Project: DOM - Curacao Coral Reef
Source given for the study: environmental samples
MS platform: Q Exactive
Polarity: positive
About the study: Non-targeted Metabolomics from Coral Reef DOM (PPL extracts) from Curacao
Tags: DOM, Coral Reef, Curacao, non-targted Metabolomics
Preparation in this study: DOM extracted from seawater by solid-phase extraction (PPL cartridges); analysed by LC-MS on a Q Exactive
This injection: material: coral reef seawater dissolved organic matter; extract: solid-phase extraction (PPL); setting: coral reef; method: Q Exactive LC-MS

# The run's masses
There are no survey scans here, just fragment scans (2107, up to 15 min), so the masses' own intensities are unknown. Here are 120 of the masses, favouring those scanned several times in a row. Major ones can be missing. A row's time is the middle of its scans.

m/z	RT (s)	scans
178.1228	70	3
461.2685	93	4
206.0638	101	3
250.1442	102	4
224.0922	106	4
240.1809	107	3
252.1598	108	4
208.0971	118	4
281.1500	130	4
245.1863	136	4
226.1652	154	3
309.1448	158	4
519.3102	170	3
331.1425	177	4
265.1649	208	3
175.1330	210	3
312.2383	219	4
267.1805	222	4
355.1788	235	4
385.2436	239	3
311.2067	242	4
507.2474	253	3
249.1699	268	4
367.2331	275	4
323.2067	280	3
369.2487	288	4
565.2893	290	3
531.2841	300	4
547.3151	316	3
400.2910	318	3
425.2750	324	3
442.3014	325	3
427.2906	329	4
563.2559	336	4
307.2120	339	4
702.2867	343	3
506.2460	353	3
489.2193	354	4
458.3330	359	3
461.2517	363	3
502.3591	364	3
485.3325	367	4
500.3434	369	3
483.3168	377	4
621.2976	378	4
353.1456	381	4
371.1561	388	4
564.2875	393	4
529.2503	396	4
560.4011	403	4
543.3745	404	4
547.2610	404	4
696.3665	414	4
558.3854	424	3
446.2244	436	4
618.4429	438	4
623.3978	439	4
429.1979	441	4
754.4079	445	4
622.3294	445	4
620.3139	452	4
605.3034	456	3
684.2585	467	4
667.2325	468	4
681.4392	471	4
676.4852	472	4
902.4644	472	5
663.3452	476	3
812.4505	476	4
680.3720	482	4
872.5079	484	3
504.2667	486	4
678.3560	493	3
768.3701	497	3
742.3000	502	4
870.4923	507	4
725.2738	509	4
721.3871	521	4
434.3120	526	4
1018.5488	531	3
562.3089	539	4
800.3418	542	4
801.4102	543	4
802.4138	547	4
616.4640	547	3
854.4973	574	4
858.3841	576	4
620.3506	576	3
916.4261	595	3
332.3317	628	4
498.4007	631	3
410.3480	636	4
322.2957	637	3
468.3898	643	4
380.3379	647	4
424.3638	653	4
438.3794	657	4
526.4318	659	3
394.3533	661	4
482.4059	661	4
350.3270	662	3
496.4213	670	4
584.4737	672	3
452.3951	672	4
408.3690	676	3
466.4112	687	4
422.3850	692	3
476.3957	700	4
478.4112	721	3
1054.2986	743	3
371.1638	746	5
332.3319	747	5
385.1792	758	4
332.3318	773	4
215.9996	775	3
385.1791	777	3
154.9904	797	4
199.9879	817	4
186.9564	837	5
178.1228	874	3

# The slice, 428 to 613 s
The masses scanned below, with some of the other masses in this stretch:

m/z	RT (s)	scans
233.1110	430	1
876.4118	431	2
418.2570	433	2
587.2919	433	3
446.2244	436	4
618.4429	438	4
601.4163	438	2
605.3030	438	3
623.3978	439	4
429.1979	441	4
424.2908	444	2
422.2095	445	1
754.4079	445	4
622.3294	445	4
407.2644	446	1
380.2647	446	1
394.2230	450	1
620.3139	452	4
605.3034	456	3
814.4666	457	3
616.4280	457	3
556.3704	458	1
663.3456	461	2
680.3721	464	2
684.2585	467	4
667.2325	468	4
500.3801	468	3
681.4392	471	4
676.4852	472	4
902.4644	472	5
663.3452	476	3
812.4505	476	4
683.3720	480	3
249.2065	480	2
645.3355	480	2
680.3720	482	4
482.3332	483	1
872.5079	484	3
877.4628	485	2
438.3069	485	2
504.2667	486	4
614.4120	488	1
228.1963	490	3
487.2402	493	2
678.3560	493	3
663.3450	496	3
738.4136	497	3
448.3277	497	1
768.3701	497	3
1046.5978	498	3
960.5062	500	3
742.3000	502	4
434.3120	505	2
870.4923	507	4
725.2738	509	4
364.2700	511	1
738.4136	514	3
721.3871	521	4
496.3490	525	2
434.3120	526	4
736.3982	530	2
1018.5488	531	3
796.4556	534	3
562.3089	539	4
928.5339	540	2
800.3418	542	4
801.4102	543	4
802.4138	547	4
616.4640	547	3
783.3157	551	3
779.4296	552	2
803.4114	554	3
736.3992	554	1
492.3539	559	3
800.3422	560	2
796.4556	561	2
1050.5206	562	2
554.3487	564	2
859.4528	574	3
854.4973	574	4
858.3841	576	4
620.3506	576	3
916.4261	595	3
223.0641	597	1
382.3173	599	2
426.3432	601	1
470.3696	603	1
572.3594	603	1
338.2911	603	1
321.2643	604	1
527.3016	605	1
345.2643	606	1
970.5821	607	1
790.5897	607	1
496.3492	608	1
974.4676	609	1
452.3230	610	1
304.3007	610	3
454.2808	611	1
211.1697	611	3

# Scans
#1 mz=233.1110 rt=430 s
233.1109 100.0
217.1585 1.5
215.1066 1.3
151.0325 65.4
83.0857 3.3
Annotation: Ion C13H17N2S+, likely [M+H]+ of C13H16N2S; structure open. Confidence 0.96.
Peak formulas, by exact mass: 233.1109 = C13H17N2S+ precursor | 151.0325 = C7H7N2S+ (loss of C6H10) | 83.0857 = C6H11+
Candidates for C13H16N2S [M+H]+, with the chance of each: N-Cyclohexyl-1,3-benzothiazol-2-amine, c1ccc2sc(NC3CCCCC3)nc2c1, p=33% | something else, p=67%

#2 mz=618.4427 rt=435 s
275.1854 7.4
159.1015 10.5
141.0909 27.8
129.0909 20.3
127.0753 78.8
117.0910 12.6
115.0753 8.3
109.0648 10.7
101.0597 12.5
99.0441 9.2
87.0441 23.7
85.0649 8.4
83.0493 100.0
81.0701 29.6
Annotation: Ion C29H64NO12+, likely [M+NH4]+ of C29H60O12; structure open. Confidence 0.95.
Peak formulas, by exact mass: 275.1854 = C14H27O5+ | 159.1015 = C8H15O3+ | 141.0909 = C8H13O2+ | 129.0909 = C7H13O2+ | 127.0753 = C7H11O2+ | 117.0910 = C6H13O2+ | 115.0753 = C6H11O2+ | 109.0648 = C7H9O+ | 101.0597 = C5H9O2+ | 99.0441 = C5H7O2+ | 87.0441 = C4H7O2+ | 85.0649 = C5H9O+ | 83.0493 = C5H7O+ | 81.0701 = C6H9+

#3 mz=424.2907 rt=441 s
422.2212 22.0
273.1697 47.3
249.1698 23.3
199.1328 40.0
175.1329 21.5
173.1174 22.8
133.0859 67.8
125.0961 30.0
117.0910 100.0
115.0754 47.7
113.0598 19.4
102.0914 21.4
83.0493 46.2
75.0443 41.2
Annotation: Ion formula C20H42NO8+; adduct and structure open. Confidence 0.91.
Peak formulas, by exact mass: 249.1698 = C12H25O5+ | 199.1328 = C11H19O3+ | 175.1329 = C9H19O3+ | 173.1174 = C9H17O3+ | 133.0859 = C6H13O3+ | 125.0961 = C8H13O+ | 117.0910 = C6H13O2+ | 115.0754 = C6H11O2+ | 113.0598 = C6H9O2+ | 83.0493 = C5H7O+ | 75.0443 = C3H7O2+

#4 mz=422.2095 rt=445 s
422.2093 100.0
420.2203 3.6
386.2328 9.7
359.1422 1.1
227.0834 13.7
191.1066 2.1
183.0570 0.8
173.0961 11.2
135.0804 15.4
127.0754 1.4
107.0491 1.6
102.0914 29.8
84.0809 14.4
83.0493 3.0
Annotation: Ion C23H33ClNO4+, likely [M+H]+ of C23H32ClNO4; structure open. Confidence 0.99. Likely class: Benzene and substituted derivatives.
Peak formulas, by exact mass: 422.2093 = C23H33ClNO4+ precursor | 386.2328 = C23H32NO4+ (loss of HCl) | 227.0834 = C12H16ClO2+ | 191.1066 = C12H15O2+ | 173.0961 = C12H13O+ | 135.0804 = C9H11O+ | 127.0754 = C7H11O2+ | 107.0491 = C7H7O+ | 102.0914 = C5H12NO+ | 84.0809 = C5H10N+ | 83.0493 = C5H7O+
Candidates for C23H32ClNO4 [M+H]+, with the chance of each: CN(C)CC(O)COc1ccc(C(C)(C)c2ccc(OCC(O)CCl)cc2)cc1 (in silico), p=12% | CCNCC(O)COc1ccc(C(C)(C)c2ccc(OCC(O)CCl)cc2)cc1 (in silico), p=7% | something else, p=81%

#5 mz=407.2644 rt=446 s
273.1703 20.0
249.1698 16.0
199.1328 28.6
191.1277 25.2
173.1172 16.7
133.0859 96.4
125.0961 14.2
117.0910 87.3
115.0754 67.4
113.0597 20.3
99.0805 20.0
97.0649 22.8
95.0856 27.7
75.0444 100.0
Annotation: Ion C20H39O8+, likely [M+H]+ of C20H38O8; structure open. Confidence 0.85.
Peak formulas, by exact mass: 273.1703 = C14H25O5+ | 249.1698 = C12H25O5+ | 199.1328 = C11H19O3+ | 191.1277 = C9H19O4+ | 173.1172 = C9H17O3+ | 133.0859 = C6H13O3+ | 125.0961 = C8H13O+ | 117.0910 = C6H13O2+ | 115.0754 = C6H11O2+ | 113.0597 = C6H9O2+ | 99.0805 = C6H11O+ | 97.0649 = C6H9O+ | 95.0856 = C7H11+ | 75.0444 = C3H7O2+

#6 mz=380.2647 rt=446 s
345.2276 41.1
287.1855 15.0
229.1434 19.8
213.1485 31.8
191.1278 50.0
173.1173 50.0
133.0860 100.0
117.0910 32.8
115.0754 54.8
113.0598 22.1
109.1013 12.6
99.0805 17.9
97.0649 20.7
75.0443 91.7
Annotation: Ion C18H38NO7+, likely [M+NH4]+ of C18H34O7; structure open. Confidence 0.98.
Peak formulas, by exact mass: 345.2276 = C18H33O6+ (loss of H2O + NH3) | 287.1855 = C15H27O5+ | 191.1278 = C9H19O4+ | 173.1173 = C9H17O3+ | 133.0860 = C6H13O3+ | 117.0910 = C6H13O2+ | 115.0754 = C6H11O2+ | 113.0598 = C6H9O2+ | 109.1013 = C8H13+ | 99.0805 = C6H11O+ | 97.0649 = C6H9O+ | 75.0443 = C3H7O2+

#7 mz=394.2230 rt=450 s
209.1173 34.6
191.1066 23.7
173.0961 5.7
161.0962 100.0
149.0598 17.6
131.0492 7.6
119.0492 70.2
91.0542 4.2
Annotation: Ion formula C21H32NO6+; adduct and structure open. Confidence 0.99. Likely class: Benzene and substituted derivatives.
Peak formulas, by exact mass: 209.1173 = C12H17O3+ | 191.1066 = C12H15O2+ | 173.0961 = C12H13O+ | 161.0962 = C11H13O+ | 149.0598 = C9H9O2+ | 131.0492 = C9H7O+ | 119.0492 = C8H7O+ | 91.0542 = C7H7+

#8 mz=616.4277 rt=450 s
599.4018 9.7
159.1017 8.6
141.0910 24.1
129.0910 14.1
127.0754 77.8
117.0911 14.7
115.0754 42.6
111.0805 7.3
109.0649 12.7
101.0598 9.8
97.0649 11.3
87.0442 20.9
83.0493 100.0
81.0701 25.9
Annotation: Ion C29H62NO12+, likely [M+NH4]+ of C29H58O12; structure open. Confidence 0.95.
Peak formulas, by exact mass: 599.4018 = C29H59O12+ (loss of NH3) | 159.1017 = C8H15O3+ | 141.0910 = C8H13O2+ | 129.0910 = C7H13O2+ | 127.0754 = C7H11O2+ | 117.0911 = C6H13O2+ | 115.0754 = C6H11O2+ | 111.0805 = C7H11O+ | 109.0649 = C7H9O+ | 101.0598 = C5H9O2+ | 97.0649 = C6H9O+ | 87.0442 = C4H7O2+ | 83.0493 = C5H7O+ | 81.0701 = C6H9+

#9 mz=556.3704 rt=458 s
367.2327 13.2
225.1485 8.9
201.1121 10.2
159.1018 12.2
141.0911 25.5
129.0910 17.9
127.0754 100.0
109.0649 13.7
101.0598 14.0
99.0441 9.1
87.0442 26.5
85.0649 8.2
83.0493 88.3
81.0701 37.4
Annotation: Ion C26H54NO11+, likely [M+NH4]+ of C26H50O11; structure open. Confidence 0.96.
Peak formulas, by exact mass: 367.2327 = C17H35O8+ | 225.1485 = C13H21O3+ | 201.1121 = C10H17O4+ | 159.1018 = C8H15O3+ | 141.0911 = C8H13O2+ | 129.0910 = C7H13O2+ | 127.0754 = C7H11O2+ | 109.0649 = C7H9O+ | 101.0598 = C5H9O2+ | 99.0441 = C5H7O2+ | 87.0442 = C4H7O2+ | 85.0649 = C5H9O+ | 83.0493 = C5H7O+ | 81.0701 = C6H9+

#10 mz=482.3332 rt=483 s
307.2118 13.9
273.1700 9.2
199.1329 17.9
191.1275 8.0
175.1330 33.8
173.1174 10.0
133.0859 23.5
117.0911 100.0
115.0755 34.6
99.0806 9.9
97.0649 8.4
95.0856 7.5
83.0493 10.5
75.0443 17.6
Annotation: Ion C23H48NO9+, likely [M+NH4]+ of C23H44O9; structure open. Confidence 0.98.
Peak formulas, by exact mass: 307.2118 = C15H31O6+ | 199.1329 = C11H19O3+ | 191.1275 = C9H19O4+ | 175.1330 = C9H19O3+ | 173.1174 = C9H17O3+ | 133.0859 = C6H13O3+ | 117.0911 = C6H13O2+ | 115.0755 = C6H11O2+ | 99.0806 = C6H11O+ | 97.0649 = C6H9O+ | 95.0856 = C7H11+ | 83.0493 = C5H7O+ | 75.0443 = C3H7O2+

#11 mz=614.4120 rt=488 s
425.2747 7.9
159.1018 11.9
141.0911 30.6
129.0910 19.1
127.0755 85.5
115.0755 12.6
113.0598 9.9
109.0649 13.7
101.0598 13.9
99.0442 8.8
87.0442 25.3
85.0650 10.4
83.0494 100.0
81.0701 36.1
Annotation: Ion C29H60NO12+, likely [M+NH4]+ of C29H56O12; structure open. Confidence 0.98.
Peak formulas, by exact mass: 425.2747 = C20H41O9+ | 159.1018 = C8H15O3+ | 141.0911 = C8H13O2+ | 129.0910 = C7H13O2+ | 127.0755 = C7H11O2+ | 115.0755 = C6H11O2+ | 113.0598 = C6H9O2+ | 109.0649 = C7H9O+ | 101.0598 = C5H9O2+ | 99.0442 = C5H7O2+ | 87.0442 = C4H7O2+ | 85.0650 = C5H9O+ | 83.0494 = C5H7O+ | 81.0701 = C6H9+

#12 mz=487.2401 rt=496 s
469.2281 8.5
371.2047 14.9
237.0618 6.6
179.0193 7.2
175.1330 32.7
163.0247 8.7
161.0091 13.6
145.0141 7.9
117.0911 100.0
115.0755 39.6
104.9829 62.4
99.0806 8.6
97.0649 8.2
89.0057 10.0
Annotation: Tentative composition C21H43O8S2+. This ion alone may not settle the call. Confidence 0.79.
Peak formulas, by exact mass: 469.2281 = C21H41O7S2+ (loss of H2O) | 237.0618 = C9H17O3S2+ | 175.1330 = C9H19O3+ | 117.0911 = C6H13O2+ | 115.0755 = C6H11O2+ | 99.0806 = C6H11O+ | 97.0649 = C6H9O+ | 89.0057 = C3H5OS+

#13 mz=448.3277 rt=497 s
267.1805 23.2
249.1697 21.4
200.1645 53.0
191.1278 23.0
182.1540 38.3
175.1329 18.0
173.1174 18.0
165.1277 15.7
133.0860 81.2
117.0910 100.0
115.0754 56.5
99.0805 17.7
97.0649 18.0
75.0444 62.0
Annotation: Ion formula C23H46NO7+; adduct and structure open. Confidence 0.98.
Peak formulas, by exact mass: 267.1805 = C12H27O6+ | 249.1697 = C12H25O5+ | 200.1645 = C11H22NO2+ | 191.1278 = C9H19O4+ | 182.1540 = C11H20NO+ | 175.1329 = C9H19O3+ | 173.1174 = C9H17O3+ | 165.1277 = C11H17O+ | 133.0860 = C6H13O3+ | 117.0910 = C6H13O2+ | 115.0754 = C6H11O2+ | 99.0805 = C6H11O+ | 97.0649 = C6H9O+ | 75.0444 = C3H7O2+

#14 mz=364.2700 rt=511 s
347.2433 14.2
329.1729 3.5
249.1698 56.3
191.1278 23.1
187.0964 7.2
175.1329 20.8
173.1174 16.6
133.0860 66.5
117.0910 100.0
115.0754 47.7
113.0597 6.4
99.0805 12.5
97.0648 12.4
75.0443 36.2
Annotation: Ion C18H38NO6+, likely [M+NH4]+ of C18H34O6; structure open. Confidence 0.99.
Peak formulas, by exact mass: 347.2433 = C18H35O6+ (loss of NH3) | 249.1698 = C12H25O5+ | 191.1278 = C9H19O4+ | 187.0964 = C9H15O4+ | 175.1329 = C9H19O3+ | 173.1174 = C9H17O3+ | 133.0860 = C6H13O3+ | 117.0910 = C6H13O2+ | 115.0754 = C6H11O2+ | 113.0597 = C6H9O2+ | 99.0805 = C6H11O+ | 97.0648 = C6H9O+ | 75.0443 = C3H7O2+

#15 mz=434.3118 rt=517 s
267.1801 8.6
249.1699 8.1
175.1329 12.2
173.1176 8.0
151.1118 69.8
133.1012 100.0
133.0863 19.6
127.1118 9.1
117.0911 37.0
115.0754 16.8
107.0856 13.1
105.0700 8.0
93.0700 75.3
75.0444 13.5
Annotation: Ion C22H44NO7+, likely [M+NH4]+ of C22H40O7; structure open. Confidence 0.99.
Peak formulas, by exact mass: 267.1801 = C12H27O6+ | 249.1699 = C12H25O5+ | 175.1329 = C9H19O3+ | 173.1176 = C9H17O3+ | 151.1118 = C10H15O+ | 133.1012 = C10H13+ | 133.0863 = C6H13O3+ | 127.1118 = C8H15O+ | 117.0911 = C6H13O2+ | 115.0754 = C6H11O2+ | 107.0856 = C8H11+ | 105.0700 = C8H9+ | 93.0700 = C7H9+ | 75.0444 = C3H7O2+

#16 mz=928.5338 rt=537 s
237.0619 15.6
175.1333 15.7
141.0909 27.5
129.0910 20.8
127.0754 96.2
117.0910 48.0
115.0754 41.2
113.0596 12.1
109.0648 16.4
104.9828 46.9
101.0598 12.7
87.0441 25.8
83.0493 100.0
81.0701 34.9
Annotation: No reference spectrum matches. No confident formula. By mass alone: 141.0909 C8H13O2+, 129.0910 C7H13O2+, 127.0754 C7H11O2+, 117.0910 C6H13O2+, 115.0754 C6H11O2+, 113.0596 C6H9O2+, 109.0648 C7H9O+, 101.0598 C5H9O2+, 87.0441 C4H7O2+, 83.0493 C5H7O+, 81.0701 C6H9+.

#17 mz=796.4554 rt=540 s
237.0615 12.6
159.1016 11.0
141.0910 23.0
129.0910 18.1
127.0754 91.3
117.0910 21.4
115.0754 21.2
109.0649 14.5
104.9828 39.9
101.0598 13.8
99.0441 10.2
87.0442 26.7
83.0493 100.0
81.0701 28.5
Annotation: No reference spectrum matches. No confident formula. By mass alone: 159.1016 C8H15O3+, 141.0910 C8H13O2+, 129.0910 C7H13O2+, 127.0754 C7H11O2+, 117.0910 C6H13O2+, 115.0754 C6H11O2+, 109.0649 C7H9O+, 101.0598 C5H9O2+, 99.0441 C5H7O2+, 87.0442 C4H7O2+, 83.0493 C5H7O+, 81.0701 C6H9+.

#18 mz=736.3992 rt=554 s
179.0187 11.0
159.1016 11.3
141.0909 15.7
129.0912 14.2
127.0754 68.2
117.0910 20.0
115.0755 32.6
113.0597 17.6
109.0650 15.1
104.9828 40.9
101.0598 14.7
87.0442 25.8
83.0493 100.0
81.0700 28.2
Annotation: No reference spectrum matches. Formula candidates: C35H59N3NaO12+, score 0.18. By mass alone: 159.1016 C8H15O3+, 141.0909 C8H13O2+, 129.0912 C7H13O2+, 127.0754 C7H11O2+, 117.0910 C6H13O2+, 115.0755 C6H11O2+, 113.0597 C6H9O2+, 109.0650 C7H9O+, 101.0598 C5H9O2+, 87.0442 C4H7O2+, 83.0493 C5H7O+, 81.0700 C6H9+.

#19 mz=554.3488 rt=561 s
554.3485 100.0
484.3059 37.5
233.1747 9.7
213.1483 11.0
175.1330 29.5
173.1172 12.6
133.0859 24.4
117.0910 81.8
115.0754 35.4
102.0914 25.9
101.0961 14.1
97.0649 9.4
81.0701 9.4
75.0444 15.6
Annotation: Ion C33H48NO6+, likely [M+H]+ of C33H47NO6; structure open. A better scan would help confirm this. Confidence 0.77.
Peak formulas, by exact mass: 554.3485 = C33H48NO6+ precursor | 484.3059 = C29H42NO5+ (loss of C4H6O) | 233.1747 = C12H25O4+ | 213.1483 = C12H21O3+ | 175.1330 = C9H19O3+ | 173.1172 = C9H17O3+ | 117.0910 = C6H13O2+ | 115.0754 = C6H11O2+ | 102.0914 = C5H12NO+ | 101.0961 = C6H13O+ | 97.0649 = C6H9O+ | 81.0701 = C6H9+ | 75.0444 = C3H7O2+

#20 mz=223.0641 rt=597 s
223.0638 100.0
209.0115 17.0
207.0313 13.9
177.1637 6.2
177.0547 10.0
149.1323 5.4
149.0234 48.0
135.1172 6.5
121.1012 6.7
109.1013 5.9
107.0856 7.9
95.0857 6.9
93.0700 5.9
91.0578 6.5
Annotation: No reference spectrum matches. No confident formula. By mass alone: 107.0856 C8H11+, 95.0857 C7H11+, 93.0700 C7H9+.

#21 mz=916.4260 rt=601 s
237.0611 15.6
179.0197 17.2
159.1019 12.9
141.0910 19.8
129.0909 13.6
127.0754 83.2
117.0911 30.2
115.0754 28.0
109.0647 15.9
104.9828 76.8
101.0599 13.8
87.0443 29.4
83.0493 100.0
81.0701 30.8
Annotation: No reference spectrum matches. No confident formula. By mass alone: 159.1019 C8H15O3+, 141.0910 C8H13O2+, 129.0909 C7H13O2+, 127.0754 C7H11O2+, 117.0911 C6H13O2+, 115.0754 C6H11O2+, 109.0647 C7H9O+, 101.0599 C5H9O2+, 87.0443 C4H7O2+, 83.0493 C5H7O+, 81.0701 C6H9+.

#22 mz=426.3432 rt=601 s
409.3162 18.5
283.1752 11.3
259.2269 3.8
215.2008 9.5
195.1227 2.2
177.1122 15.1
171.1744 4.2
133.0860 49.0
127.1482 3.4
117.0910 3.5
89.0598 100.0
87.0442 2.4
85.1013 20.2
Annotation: [M+NH4]+ of C21H44O7; best candidate, uncertain: CCCCCCCCCOCCOCCOCCOCCOCCOCCO. Confidence 0.66. Likely class: Organooxygen compounds.
Peak formulas, by exact mass: 409.3162 = C21H45O7+ (loss of NH3) | 283.1752 = C12H27O7+ | 215.2008 = C13H27O2+ | 177.1122 = C8H17O4+ | 171.1744 = C11H23O+ | 133.0860 = C6H13O3+ | 89.0598 = C4H9O2+ | 85.1013 = C6H13+
Candidates for C21H44O7 [M+NH4]+, with the chance of each: CCCCCCCCCOCCOCCOCCOCCOCCOCCO, p=66% | something else, p=34%

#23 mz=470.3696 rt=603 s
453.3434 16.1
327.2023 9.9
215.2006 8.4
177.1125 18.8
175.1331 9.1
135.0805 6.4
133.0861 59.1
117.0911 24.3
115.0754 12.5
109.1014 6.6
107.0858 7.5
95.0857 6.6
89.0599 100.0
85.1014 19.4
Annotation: [M+NH4]+ of C23H48O8; best candidate, uncertain: CCCCCCCCCOCCOCCOCCOCCOCCOCCOCCO. Confidence 0.58. Likely class: Organooxygen compounds.
Peak formulas, by exact mass: 453.3434 = C23H49O8+ (loss of NH3) | 327.2023 = C14H31O8+ | 215.2006 = C13H27O2+ | 177.1125 = C8H17O4+ | 175.1331 = C9H19O3+ | 135.0805 = C9H11O+ | 133.0861 = C6H13O3+ | 117.0911 = C6H13O2+ | 115.0754 = C6H11O2+ | 109.1014 = C8H13+ | 107.0858 = C8H11+ | 95.0857 = C7H11+ | 89.0599 = C4H9O2+ | 85.1014 = C6H13+
Candidates for C23H48O8 [M+NH4]+, with the chance of each: CCCCCCCCCOCCOCCOCCOCCOCCOCCOCCO, p=58% | something else, p=42%

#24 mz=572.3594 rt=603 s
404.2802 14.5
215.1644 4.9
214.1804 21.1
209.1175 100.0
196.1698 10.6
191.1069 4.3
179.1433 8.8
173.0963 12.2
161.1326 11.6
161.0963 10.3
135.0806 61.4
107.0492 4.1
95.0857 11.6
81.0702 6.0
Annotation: Ion C33H50NO7+, likely [M+H]+ of C33H49NO7; structure open. Confidence 0.82.
Peak formulas, by exact mass: 404.2802 = C24H38NO4+ | 215.1644 = C12H23O3+ | 214.1804 = C12H24NO2+ | 209.1175 = C12H17O3+ | 196.1698 = C12H22NO+ | 191.1069 = C12H15O2+ | 179.1433 = C12H19O+ | 173.0963 = C12H13O+ | 161.1326 = C12H17+ | 161.0963 = C11H13O+ | 135.0806 = C9H11O+ | 107.0492 = C7H7O+ | 95.0857 = C7H11+ | 81.0702 = C6H9+

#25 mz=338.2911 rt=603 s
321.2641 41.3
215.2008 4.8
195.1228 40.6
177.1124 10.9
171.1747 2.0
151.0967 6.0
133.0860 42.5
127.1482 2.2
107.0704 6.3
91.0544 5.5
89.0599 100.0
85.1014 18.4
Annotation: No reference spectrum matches. No confident formula. Losses from the precursor: NH3 to 321.2641. By mass alone: 151.0967 C6H15O4+, 133.0860 C6H13O3+, 107.0704 C4H11O3+, 91.0544 C7H7+, 89.0599 C4H9O2+, 85.1014 C6H13+. Possible markers: 133.0860 (polyethylene glycol unit), 89.0599 (polyethylene glycol unit).

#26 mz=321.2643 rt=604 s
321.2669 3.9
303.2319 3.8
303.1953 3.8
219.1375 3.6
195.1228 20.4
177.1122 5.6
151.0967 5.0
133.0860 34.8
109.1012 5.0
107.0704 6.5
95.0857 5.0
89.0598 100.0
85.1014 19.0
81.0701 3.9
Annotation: [M+H]+ of C17H36O5; a weak lead is 2-[2-[2-(2-nonoxyethoxy)ethoxy]ethoxy]ethanol, CCCCCCCCCOCCOCCOCCOCCO or something close to it. Confidence 0.51.
Peak formulas, by exact mass: 321.2669 = C17H37O5+ precursor | 195.1228 = C8H19O5+ | 151.0967 = C6H15O4+ | 109.1012 = C8H13+ | 107.0704 = C4H11O3+ | 95.0857 = C7H11+ | 85.1014 = C6H13+
Candidates for C17H36O5 [M+H]+, with the chance of each: 2-[2-[2-(2-nonoxyethoxy)ethoxy]ethoxy]ethanol, CCCCCCCCCOCCOCCOCCOCCO, p=20% | something else, p=80%

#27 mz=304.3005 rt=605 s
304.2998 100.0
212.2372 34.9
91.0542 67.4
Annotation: [M]+ of C21H38N: Benzododecinium, CCCCCCCCCCCC[N+](C)(C)Cc1ccccc1, or an isomer much like it. Confidence 0.97. Likely class: Benzene and substituted derivatives.
Peak formulas, by exact mass: 304.2998 = C21H38N+ precursor | 212.2372 = C14H30N+ (loss of C7H8) | 91.0542 = C7H7+

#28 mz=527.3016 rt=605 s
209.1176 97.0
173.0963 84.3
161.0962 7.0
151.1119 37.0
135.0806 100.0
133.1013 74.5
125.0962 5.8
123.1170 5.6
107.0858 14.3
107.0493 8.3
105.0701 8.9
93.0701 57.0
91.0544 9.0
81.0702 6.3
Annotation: Tentative composition C31H43O7+. Confidence 0.70.
Peak formulas, by exact mass: 209.1176 = C12H17O3+ | 173.0963 = C12H13O+ | 161.0962 = C11H13O+ | 151.1119 = C10H15O+ | 135.0806 = C9H11O+ | 133.1013 = C10H13+ | 125.0962 = C8H13O+ | 123.1170 = C9H15+ | 107.0858 = C8H11+ | 107.0493 = C7H7O+ | 105.0701 = C8H9+ | 93.0701 = C7H9+ | 91.0544 = C7H7+ | 81.0702 = C6H9+

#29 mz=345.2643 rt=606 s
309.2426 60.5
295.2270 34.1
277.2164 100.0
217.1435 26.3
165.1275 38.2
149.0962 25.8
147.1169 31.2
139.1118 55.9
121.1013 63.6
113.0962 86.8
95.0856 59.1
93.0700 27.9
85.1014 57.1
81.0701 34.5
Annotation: A weak lead: FA 18:1;O3 methyl ester, C19H36O5, [M+H]+. Confidence 0.54.
Peak formulas, by exact mass: 309.2426 = C19H33O3+ (loss of 2 H2O) | 295.2270 = C18H31O3+ | 277.2164 = C18H29O2+ | 217.1435 = C11H21O4+ | 165.1275 = C11H17O+ | 149.0962 = C10H13O+ | 147.1169 = C11H15+ | 139.1118 = C9H15O+ | 121.1013 = C9H13+ | 113.0962 = C7H13O+ | 95.0856 = C7H11+ | 93.0700 = C7H9+ | 85.1014 = C6H13+ | 81.0701 = C6H9+

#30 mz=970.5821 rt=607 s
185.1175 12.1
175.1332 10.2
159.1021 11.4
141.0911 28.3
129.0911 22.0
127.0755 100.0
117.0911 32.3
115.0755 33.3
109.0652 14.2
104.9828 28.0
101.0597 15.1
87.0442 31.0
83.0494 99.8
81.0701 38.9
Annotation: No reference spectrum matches. No confident formula. By mass alone: 159.1021 C8H15O3+, 141.0911 C8H13O2+, 129.0911 C7H13O2+, 127.0755 C7H11O2+, 117.0911 C6H13O2+, 115.0755 C6H11O2+, 109.0652 C7H9O+, 101.0597 C5H9O2+, 87.0442 C4H7O2+, 83.0494 C5H7O+, 81.0701 C6H9+.

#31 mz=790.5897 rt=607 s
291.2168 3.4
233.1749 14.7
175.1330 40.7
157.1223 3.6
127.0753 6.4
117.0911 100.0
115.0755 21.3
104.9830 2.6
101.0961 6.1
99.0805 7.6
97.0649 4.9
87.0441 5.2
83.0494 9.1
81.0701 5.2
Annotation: [M+NH4]+ of C39H80O14, probably CC(O)COC(C)COC(C)COC(C)COC(C)COC(C)COC(C)COC(C)COC(C)COC(C)COC(C)COC(C)COC(C)CO. Confidence 0.75.
Peak formulas, by exact mass: 233.1749 = C12H25O4+ | 175.1330 = C9H19O3+ | 127.0753 = C7H11O2+ | 117.0911 = C6H13O2+ | 115.0755 = C6H11O2+ | 101.0961 = C6H13O+ | 99.0805 = C6H11O+ | 97.0649 = C6H9O+ | 87.0441 = C4H7O2+ | 83.0494 = C5H7O+ | 81.0701 = C6H9+
Candidates for C39H80O14 [M+NH4]+, with the chance of each: CC(O)COC(C)COC(C)COC(C)COC(C)COC(C)COC(C)COC(C)COC(C)COC(C)COC(C)COC(C)COC(C)CO, p=75% | something else, p=25%

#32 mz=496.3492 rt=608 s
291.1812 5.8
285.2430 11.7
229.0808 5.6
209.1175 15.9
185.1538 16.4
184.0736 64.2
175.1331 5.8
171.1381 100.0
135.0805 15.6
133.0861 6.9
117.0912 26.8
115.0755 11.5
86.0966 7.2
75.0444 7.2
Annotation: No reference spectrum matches. No confident formula. By mass alone: 171.1381 C10H19O2+, 135.0805 C9H11O+, 133.0861 C6H13O3+, 117.0912 C6H13O2+, 115.0755 C6H11O2+, 86.0966 C5H12N+, 75.0444 C3H7O2+.

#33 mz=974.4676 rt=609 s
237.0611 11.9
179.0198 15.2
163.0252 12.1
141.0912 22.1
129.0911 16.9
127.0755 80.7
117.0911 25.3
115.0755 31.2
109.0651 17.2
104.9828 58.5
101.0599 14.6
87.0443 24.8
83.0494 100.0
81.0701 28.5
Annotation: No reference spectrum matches. No confident formula. By mass alone: 141.0912 C8H13O2+, 129.0911 C7H13O2+, 127.0755 C7H11O2+, 117.0911 C6H13O2+, 115.0755 C6H11O2+, 109.0651 C7H9O+, 101.0599 C5H9O2+, 87.0443 C4H7O2+, 83.0494 C5H7O+, 81.0701 C6H9+.

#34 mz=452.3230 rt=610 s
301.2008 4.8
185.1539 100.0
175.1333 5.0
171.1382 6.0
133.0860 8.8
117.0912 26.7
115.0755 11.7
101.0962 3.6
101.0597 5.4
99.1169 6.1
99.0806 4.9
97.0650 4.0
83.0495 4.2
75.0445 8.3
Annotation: Ion C22H46NO8+, likely [M+NH4]+ of C22H42O8; structure open. Confidence 0.84.
Peak formulas, by exact mass: 185.1539 = C11H21O2+ | 175.1333 = C9H19O3+ | 171.1382 = C10H19O2+ | 133.0860 = C6H13O3+ | 117.0912 = C6H13O2+ | 115.0755 = C6H11O2+ | 101.0597 = C5H9O2+ | 99.1169 = C7H15+ | 99.0806 = C6H11O+ | 97.0650 = C6H9O+ | 83.0495 = C5H7O+ | 75.0445 = C3H7O2+

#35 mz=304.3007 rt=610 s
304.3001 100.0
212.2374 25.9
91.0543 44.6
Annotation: [M]+ of C21H38N: Benzododecinium, CCCCCCCCCCCC[N+](C)(C)Cc1ccccc1, or an isomer much like it. Confidence 0.97. Likely class: Benzene and substituted derivatives.
Peak formulas, by exact mass: 304.3001 = C21H38N+ precursor | 212.2374 = C14H30N+ (loss of C7H8) | 91.0543 = C7H7+

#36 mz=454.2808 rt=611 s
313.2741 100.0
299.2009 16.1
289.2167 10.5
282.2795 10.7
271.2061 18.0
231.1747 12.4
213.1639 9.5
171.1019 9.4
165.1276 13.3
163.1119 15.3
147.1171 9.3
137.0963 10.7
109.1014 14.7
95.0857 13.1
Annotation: Tentative composition C24H40NO7+. Confidence 0.72.
Peak formulas, by exact mass: 313.2741 = C19H37O3+ | 289.2167 = C19H29O2+ | 282.2795 = C18H36NO+ | 271.2061 = C19H27O+ | 231.1747 = C16H23O+ | 213.1639 = C16H21+ | 171.1019 = C9H15O3+ | 165.1276 = C11H17O+ | 163.1119 = C11H15O+ | 147.1171 = C11H15+ | 137.0963 = C9H13O+ | 109.1014 = C8H13+ | 95.0857 = C7H11+

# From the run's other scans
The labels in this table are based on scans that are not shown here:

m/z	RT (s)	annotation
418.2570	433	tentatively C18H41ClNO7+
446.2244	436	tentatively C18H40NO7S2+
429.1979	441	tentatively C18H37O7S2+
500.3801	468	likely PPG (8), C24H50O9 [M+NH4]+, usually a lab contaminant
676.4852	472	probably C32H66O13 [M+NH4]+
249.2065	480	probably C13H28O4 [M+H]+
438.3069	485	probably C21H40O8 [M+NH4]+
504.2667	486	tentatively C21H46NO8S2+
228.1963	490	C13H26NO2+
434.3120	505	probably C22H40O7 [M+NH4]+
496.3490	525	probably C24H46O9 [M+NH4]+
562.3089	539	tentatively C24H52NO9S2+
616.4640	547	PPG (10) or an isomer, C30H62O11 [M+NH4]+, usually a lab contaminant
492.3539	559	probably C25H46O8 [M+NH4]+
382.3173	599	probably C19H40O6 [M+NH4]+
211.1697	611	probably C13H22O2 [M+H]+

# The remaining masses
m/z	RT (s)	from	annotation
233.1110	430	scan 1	probably C13H16N2S [M+H]+
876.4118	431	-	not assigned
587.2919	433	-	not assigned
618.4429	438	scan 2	probably C29H60O12 [M+NH4]+
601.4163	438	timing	probably [M+H]+ of the molecule that gives 618.4429 (C29H60O12)
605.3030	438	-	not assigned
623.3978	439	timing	probably [M+Na]+ of the molecule that gives 618.4429 (C29H60O12)
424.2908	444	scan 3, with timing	probably [M+NH4]+ of the molecule that gives 407.2644 (C20H38O8)
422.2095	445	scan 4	probably C23H32ClNO4 [M+H]+
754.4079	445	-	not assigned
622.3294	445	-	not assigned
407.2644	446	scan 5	probably C20H38O8 [M+H]+
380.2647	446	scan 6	probably C18H34O7 [M+NH4]+
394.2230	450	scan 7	C21H32NO6+
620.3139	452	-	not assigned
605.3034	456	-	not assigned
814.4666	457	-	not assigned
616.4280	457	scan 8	probably C29H58O12 [M+NH4]+
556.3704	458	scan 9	probably C26H50O11 [M+NH4]+
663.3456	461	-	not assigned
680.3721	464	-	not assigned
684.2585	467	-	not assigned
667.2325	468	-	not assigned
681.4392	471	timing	probably [M+Na]+ of the molecule that gives 676.4852 (C32H66O13)
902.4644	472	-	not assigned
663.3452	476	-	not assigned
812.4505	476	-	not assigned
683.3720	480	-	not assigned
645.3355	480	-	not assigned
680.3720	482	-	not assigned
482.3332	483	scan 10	probably C23H44O9 [M+NH4]+
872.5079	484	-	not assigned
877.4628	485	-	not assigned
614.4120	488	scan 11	probably C29H56O12 [M+NH4]+
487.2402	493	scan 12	tentatively C21H43O8S2+
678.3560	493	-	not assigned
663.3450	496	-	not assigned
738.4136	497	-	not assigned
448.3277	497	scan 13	C23H46NO7+
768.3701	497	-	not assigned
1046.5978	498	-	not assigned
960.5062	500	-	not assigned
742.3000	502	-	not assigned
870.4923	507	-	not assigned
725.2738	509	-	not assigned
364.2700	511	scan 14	probably C18H34O6 [M+NH4]+
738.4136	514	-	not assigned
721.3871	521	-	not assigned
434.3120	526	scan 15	probably C22H40O7 [M+NH4]+
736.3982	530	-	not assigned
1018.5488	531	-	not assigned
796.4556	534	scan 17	not assigned
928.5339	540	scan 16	not assigned
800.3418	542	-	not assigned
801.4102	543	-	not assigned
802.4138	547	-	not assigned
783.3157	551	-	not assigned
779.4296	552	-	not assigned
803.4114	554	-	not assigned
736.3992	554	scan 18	not assigned
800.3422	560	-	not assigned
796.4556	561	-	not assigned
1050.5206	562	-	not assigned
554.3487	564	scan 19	probably C33H47NO6 [M+H]+
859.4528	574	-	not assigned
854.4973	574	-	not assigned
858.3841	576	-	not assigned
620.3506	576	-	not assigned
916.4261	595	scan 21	not assigned
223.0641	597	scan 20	not assigned
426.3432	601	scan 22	tentatively CCCCCCCCCOCCOCCOCCOCCOCCOCCO, C21H44O7 [M+NH4]+, usually a lab contaminant
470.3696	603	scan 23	tentatively CCCCCCCCCOCCOCCOCCOCCOCCOCCOCCO, C23H48O8 [M+NH4]+, usually a lab contaminant
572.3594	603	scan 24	probably C33H49NO7 [M+H]+
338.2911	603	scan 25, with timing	probably [M+NH4]+ of the molecule that gives 321.2643 (C17H36O5), usually a lab contaminant
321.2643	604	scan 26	tentatively 2-[2-[2-(2-nonoxyethoxy)ethoxy]ethoxy]ethanol or an isomer, C17H36O5 [M+H]+, usually a lab contaminant
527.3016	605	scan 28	tentatively C31H43O7+
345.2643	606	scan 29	tentatively FA 18:1;O3 methyl ester, C19H36O5 [M+H]+
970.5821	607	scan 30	not assigned
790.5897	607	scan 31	likely CC(O)COC(C)COC(C)COC(C)COC(C)COC(C)COC(C)COC(C)COC(C)COC(C)COC(C)COC(C)COC(C)CO, C39H80O14 [M+NH4]+, usually a lab contaminant
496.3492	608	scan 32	not assigned
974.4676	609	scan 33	not assigned
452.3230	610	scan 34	probably C22H42O8 [M+NH4]+
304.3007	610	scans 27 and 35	Benzododecinium or an isomer, C21H38N [M]+, usually a lab contaminant
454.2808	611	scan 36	tentatively C24H40NO7+

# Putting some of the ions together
- At 438 s, 3 masses probably come from one molecule, C29H60O12: 618.4429 [M+NH4]+, 601.4163 [M+H]+ and 623.3978 [M+Na]+.
- At 446 s, 2 masses probably come from one molecule, C20H38O8: 407.2644 [M+H]+ and 424.2908 [M+NH4]+.
- At 472 s, 2 masses probably come from one molecule, C32H66O13: 676.4852 [M+NH4]+ and 681.4392 [M+Na]+.
- At 604 s, 2 masses probably come from one molecule, tentatively 2-[2-[2-(2-nonoxyethoxy)ethoxy]ethoxy]ethanol or an isomer (C17H36O5), usually a lab contaminant: 321.2643 [M+H]+ and 338.2911 [M+NH4]+.